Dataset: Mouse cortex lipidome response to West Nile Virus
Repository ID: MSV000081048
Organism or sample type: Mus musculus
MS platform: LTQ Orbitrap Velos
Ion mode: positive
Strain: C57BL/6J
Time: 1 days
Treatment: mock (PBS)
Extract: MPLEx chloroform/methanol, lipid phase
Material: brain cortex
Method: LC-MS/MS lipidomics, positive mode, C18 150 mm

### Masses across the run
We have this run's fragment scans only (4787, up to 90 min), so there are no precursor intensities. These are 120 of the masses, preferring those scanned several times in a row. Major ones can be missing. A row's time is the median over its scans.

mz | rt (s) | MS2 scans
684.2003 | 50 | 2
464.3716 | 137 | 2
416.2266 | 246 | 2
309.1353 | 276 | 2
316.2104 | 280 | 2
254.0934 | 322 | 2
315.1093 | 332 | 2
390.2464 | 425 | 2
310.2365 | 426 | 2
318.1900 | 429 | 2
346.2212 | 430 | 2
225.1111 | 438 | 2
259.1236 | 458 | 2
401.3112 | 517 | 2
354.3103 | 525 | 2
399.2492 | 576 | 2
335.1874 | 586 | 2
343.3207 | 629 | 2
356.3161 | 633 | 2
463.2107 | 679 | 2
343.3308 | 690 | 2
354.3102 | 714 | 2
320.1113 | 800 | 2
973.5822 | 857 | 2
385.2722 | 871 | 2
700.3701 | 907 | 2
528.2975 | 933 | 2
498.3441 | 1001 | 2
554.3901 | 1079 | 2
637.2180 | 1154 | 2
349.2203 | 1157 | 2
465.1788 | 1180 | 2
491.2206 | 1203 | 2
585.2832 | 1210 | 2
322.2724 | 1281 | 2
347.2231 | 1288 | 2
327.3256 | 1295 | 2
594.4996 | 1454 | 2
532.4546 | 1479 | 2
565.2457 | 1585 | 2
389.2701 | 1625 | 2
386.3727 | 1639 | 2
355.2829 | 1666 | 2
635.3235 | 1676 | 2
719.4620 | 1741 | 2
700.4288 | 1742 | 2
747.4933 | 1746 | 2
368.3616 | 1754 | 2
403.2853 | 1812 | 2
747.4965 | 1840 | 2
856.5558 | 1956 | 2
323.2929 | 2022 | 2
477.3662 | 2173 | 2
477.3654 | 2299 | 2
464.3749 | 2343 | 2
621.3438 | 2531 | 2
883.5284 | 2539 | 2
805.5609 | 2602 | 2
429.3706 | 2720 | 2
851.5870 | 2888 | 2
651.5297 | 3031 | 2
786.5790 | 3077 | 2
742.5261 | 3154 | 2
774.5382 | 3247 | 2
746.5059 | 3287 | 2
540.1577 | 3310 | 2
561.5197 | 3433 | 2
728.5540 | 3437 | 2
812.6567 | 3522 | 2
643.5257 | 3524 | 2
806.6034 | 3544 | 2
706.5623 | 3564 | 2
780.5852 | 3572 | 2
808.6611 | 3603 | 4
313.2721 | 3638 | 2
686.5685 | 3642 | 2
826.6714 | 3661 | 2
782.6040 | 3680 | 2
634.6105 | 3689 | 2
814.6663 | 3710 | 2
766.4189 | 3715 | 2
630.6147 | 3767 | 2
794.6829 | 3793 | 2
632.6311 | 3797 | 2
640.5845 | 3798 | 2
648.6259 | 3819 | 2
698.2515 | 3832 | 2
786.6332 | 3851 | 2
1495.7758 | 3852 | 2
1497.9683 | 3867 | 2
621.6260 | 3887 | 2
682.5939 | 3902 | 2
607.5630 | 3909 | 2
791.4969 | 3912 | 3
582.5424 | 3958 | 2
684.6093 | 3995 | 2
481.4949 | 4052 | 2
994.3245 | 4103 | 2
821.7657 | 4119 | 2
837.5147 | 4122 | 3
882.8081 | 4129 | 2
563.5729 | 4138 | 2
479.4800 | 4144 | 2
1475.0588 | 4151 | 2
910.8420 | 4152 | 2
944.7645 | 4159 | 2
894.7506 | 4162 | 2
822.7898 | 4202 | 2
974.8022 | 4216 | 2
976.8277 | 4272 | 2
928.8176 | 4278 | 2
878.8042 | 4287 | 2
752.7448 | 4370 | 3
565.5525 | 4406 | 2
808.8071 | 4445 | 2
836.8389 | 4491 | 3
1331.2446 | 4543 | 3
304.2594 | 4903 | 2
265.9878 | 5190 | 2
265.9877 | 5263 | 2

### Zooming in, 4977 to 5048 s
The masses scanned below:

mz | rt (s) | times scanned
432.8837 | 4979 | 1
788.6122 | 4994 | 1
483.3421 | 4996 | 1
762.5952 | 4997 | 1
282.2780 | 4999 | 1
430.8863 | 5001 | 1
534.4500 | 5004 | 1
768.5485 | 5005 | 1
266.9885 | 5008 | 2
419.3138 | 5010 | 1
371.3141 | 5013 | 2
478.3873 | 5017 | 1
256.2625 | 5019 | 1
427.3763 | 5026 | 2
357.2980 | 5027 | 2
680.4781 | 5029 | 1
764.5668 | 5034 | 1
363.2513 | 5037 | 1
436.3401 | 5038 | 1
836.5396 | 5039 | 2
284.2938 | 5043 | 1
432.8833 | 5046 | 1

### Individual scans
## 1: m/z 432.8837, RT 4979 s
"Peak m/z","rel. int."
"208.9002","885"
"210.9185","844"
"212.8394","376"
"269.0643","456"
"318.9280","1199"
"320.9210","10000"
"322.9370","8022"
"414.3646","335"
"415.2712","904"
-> Likely inorganic or metal-containing ion. This scan alone may not settle the call. (p = 0.76)

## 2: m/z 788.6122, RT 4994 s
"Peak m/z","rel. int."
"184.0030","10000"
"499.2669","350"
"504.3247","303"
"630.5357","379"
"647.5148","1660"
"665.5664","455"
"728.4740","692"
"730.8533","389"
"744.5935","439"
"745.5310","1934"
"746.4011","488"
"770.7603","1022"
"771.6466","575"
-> Best ion formula, uncertain: C44H87NO8P+.

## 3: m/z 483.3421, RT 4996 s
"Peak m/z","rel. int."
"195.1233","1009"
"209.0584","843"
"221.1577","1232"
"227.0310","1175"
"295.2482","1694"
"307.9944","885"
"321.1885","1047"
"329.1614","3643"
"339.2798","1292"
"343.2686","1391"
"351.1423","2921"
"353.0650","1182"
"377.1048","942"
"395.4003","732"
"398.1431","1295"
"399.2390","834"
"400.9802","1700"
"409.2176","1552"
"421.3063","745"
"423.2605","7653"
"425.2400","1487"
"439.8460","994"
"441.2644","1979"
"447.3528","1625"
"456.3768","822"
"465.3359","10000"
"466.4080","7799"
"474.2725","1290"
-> Best ion formula, uncertain: C29H48NaO4+. This scan alone may not settle the call.

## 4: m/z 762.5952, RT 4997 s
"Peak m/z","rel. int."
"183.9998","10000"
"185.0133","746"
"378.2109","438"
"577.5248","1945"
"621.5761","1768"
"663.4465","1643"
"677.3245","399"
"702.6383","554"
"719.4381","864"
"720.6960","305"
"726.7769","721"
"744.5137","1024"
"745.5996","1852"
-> Likely the lipid PE 37:0 (C42H84NO8P, [M+H]+). (p = 0.74).
Fragment ions: m/z 183.9998 C3H7NO6P+

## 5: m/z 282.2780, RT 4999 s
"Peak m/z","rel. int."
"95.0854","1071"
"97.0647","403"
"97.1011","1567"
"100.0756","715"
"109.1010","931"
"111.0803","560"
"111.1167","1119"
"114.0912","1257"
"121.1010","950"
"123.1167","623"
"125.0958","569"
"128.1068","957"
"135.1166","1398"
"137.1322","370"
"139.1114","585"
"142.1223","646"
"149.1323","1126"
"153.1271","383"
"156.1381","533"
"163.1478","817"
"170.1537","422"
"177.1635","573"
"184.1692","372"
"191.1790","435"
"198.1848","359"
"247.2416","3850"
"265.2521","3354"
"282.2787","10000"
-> Tentatively the lipid FA 18:1 amide (C18H35NO, [M+H]+). (p = 0.53).
Fragment ions: m/z 95.0854 C7H11+; m/z 97.0647 C6H9O+; m/z 97.1011 C7H13+; m/z 100.0756 C5H10NO+; m/z 109.1010 C8H13+; m/z 111.0803 C7H11O+; m/z 111.1167 C8H15+; m/z 114.0912 C6H12NO+; m/z 121.1010 C9H13+; m/z 123.1167 C9H15+; m/z 125.0958 C8H13O+; m/z 128.1068 C7H14NO+; m/z 135.1166 C10H15+; m/z 137.1322 C10H17+; m/z 139.1114 C9H15O+; m/z 142.1223 C8H16NO+; m/z 149.1323 C11H17+; m/z 153.1271 C10H17O+; m/z 156.1381 C9H18NO+; m/z 170.1537 C10H20NO+; m/z 184.1692 C11H22NO+ (C7H14 lost); m/z 198.1848 C12H24NO+ (C6H12 lost); m/z 247.2416 C18H31+ (H2O + NH3 lost); m/z 265.2521 C18H33O+ (NH3 lost); m/z 282.2787 C18H36NO+ precursor

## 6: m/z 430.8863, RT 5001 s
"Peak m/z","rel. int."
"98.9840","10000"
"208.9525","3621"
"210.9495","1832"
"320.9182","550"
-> Likely inorganic or metal-containing ion. (p = 0.80)

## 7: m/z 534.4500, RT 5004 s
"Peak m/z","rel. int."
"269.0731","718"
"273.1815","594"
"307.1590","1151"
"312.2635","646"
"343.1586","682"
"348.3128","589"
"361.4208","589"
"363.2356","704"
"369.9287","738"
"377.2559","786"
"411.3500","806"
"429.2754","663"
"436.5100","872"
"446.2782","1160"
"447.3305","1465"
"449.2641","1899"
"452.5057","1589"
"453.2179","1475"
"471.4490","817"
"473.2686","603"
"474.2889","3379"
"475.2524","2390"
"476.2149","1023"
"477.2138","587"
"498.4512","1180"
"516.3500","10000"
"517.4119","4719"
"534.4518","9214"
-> Best ion formula, uncertain: C33H60NO4+. This scan alone may not settle the call. Much of the strong signal is not assigned to this ion.

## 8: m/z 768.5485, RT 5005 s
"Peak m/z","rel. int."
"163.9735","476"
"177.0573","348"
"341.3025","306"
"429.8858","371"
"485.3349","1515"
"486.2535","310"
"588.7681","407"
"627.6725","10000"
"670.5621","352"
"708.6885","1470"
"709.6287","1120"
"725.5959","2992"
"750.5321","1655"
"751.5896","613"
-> Best ion formula, uncertain: C43H79NO8P+. This scan alone may not settle the call.

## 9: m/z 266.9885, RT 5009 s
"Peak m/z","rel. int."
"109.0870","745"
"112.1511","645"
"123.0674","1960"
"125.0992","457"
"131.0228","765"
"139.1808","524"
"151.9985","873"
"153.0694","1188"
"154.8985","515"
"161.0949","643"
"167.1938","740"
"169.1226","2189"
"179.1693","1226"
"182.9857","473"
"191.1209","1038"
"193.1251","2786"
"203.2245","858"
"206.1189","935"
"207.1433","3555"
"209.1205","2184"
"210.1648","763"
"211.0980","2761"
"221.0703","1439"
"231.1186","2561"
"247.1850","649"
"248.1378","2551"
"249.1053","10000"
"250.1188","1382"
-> Likely inorganic or metal-containing ion. This scan alone may not settle the call. (p = 0.78)

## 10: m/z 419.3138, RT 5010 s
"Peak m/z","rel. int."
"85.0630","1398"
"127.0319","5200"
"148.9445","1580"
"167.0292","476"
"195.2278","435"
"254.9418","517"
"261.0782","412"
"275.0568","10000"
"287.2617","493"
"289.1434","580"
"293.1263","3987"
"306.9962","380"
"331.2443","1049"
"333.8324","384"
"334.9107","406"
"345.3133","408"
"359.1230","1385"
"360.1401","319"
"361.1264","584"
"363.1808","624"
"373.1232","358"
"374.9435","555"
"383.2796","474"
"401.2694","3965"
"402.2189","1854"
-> Best ion formula, uncertain: C26H43O4+. Much of the strong signal is not assigned to this ion.

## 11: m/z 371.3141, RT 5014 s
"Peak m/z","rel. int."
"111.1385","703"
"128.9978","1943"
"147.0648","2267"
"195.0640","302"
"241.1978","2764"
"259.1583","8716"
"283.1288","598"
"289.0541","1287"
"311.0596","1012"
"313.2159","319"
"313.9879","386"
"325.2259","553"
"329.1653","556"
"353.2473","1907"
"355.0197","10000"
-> Ion formula C22H43O4+; adduct and structure open. This scan alone may not settle the call. Much of the strong signal is not assigned to this ion.

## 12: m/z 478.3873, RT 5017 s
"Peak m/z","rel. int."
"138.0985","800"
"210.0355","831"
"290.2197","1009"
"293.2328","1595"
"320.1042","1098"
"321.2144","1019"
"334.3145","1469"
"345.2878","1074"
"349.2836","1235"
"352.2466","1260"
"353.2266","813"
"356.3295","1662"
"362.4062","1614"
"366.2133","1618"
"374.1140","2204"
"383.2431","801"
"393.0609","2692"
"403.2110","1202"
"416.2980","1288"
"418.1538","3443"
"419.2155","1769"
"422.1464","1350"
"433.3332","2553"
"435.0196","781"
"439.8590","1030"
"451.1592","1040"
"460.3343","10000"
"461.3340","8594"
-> Best ion formula, uncertain: C29H52NO4+. This scan alone may not settle the call.

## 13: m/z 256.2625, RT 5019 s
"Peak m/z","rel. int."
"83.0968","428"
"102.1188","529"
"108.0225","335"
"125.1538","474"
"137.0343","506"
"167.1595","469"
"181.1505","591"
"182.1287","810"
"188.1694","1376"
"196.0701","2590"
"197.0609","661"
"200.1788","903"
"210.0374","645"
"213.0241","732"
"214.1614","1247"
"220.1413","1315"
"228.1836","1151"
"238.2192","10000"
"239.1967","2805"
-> Best ion formula, uncertain: C16H34NO+. This scan alone may not settle the call. Much of the strong signal is not assigned to this ion.

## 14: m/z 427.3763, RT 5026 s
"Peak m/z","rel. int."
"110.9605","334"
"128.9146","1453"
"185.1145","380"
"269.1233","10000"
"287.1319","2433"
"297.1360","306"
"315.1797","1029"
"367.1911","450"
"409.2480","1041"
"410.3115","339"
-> Ion formula C26H51O4+; adduct and structure open. This scan alone may not settle the call. Much of the strong signal is not assigned to this ion.

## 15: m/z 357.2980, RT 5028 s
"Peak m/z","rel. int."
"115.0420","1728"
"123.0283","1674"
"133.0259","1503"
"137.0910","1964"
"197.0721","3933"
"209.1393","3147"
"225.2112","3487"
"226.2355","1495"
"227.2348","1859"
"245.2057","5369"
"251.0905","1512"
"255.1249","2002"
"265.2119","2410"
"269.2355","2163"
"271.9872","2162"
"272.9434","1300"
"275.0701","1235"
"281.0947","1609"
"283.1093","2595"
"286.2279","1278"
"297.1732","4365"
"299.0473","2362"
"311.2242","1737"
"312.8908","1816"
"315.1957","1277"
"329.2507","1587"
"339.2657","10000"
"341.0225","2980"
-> Best ion formula, uncertain: C21H41O4+. This scan alone may not settle the call. Much of the strong signal is not assigned to this ion.

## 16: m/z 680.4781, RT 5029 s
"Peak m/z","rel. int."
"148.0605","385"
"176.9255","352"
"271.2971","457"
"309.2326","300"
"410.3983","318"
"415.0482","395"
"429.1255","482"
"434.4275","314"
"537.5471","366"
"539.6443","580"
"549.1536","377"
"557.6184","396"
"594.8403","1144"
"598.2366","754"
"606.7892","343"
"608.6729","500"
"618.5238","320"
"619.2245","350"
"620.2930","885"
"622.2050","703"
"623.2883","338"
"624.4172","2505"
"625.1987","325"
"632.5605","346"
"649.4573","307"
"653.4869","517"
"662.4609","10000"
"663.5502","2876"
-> Best ion formula, uncertain: C42H67NO4P+. Another ion of the same compound would help confirm this.

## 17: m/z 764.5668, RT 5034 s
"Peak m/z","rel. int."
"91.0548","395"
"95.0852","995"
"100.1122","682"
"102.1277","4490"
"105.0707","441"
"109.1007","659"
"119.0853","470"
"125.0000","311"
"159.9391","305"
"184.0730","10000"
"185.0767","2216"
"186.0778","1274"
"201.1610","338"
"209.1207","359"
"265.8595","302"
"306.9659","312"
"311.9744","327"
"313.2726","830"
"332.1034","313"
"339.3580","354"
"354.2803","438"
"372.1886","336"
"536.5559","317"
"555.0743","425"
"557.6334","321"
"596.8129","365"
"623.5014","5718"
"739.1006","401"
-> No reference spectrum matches. No formula scored well. Low-mass fragments fit 109.1007 C8H13+, 102.1277 C6H16N+, 100.1122 C6H14N+, 95.0852 C7H11+.

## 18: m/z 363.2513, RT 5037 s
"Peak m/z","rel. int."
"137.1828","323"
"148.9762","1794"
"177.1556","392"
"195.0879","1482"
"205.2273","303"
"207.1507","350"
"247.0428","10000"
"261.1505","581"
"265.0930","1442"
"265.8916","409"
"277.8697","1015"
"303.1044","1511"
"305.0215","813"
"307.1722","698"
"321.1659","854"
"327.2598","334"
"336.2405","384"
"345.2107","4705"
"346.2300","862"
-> Best ion formula, uncertain: C22H35O4+. This scan alone may not settle the call. Much of the strong signal is not assigned to this ion.

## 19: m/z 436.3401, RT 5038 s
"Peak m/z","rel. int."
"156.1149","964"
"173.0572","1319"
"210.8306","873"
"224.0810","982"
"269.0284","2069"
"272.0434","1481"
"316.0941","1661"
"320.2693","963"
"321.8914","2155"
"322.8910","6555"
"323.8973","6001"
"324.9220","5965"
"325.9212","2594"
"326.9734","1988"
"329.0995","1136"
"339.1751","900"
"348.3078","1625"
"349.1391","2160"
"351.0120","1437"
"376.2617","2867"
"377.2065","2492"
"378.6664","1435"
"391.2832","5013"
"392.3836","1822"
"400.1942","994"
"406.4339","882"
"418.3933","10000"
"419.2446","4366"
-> Best ion formula, uncertain: C26H46NO4+. Much of the strong signal is not assigned to this ion.

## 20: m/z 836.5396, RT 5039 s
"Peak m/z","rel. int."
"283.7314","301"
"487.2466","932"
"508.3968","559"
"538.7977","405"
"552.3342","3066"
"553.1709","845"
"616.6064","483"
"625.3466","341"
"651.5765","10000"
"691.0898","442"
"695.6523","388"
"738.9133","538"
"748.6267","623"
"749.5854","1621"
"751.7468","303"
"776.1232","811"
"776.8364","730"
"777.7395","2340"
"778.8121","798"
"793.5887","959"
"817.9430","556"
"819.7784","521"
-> Best ion formula, uncertain: C46H79NO10P+.

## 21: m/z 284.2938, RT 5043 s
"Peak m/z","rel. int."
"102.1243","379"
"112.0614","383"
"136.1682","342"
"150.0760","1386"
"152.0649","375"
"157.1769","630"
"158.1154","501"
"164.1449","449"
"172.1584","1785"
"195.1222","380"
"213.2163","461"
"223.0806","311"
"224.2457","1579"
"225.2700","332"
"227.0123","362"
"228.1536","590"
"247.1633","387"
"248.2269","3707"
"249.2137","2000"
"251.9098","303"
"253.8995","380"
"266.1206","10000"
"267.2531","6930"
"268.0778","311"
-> Best ion formula, uncertain: C18H38NO+.

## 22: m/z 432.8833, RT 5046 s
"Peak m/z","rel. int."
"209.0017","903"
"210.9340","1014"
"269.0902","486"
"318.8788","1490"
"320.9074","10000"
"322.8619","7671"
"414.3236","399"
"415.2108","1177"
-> Likely inorganic or metal-containing ion. This scan alone may not settle the call. (p = 0.78)

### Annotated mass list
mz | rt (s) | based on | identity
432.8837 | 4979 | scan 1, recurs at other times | probably an inorganic or metal-containing ion (perhaps background, or a peak's tail)
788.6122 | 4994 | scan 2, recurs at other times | tentatively C44H87NO8P+ (perhaps background, or a peak's tail)
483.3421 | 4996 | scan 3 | tentatively C29H48NaO4+
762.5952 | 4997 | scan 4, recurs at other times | likely PE 37:0, C42H84NO8P [M+H]+ (perhaps background, or a peak's tail)
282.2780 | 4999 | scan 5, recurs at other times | tentatively FA 18:1 amide, C18H35NO [M+H]+, usually a lab contaminant (perhaps background, or a peak's tail)
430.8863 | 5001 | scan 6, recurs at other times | probably an inorganic or metal-containing ion (perhaps background, or a peak's tail)
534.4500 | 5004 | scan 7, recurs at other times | tentatively C33H60NO4+ (the spectrum may be mixed) (perhaps background, or a peak's tail)
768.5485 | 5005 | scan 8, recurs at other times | tentatively C43H79NO8P+ (perhaps background, or a peak's tail)
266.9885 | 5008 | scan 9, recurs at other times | probably an inorganic or metal-containing ion (perhaps background, or a peak's tail)
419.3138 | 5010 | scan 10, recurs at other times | tentatively C26H43O4+ (the spectrum may be mixed) (perhaps background, or a peak's tail)
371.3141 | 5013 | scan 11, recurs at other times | probably C22H43O4+ (the spectrum may be mixed) (perhaps background, or a peak's tail)
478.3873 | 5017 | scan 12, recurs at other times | tentatively C29H52NO4+ (perhaps background, or a peak's tail)
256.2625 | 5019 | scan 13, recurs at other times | tentatively C16H34NO+ (the spectrum may be mixed) (perhaps background, or a peak's tail)
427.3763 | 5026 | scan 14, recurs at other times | probably C26H51O4+ (the spectrum may be mixed) (perhaps background, or a peak's tail)
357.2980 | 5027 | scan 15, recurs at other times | tentatively C21H41O4+ (the spectrum may be mixed) (perhaps background, or a peak's tail)
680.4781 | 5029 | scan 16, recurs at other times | tentatively C42H67NO4P+ (perhaps background, or a peak's tail)
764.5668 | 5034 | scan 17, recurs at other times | unknown (perhaps background, or a peak's tail)
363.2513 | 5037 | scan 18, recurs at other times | tentatively C22H35O4+ (the spectrum may be mixed) (perhaps background, or a peak's tail)
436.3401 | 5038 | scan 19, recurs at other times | tentatively C26H46NO4+ (the spectrum may be mixed) (perhaps background, or a peak's tail)
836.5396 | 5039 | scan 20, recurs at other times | tentatively C46H79NO10P+ (perhaps background, or a peak's tail)
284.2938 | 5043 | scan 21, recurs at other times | tentatively C18H38NO+ (perhaps background, or a peak's tail)
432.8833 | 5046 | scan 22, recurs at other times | probably an inorganic or metal-containing ion (perhaps background, or a peak's tail)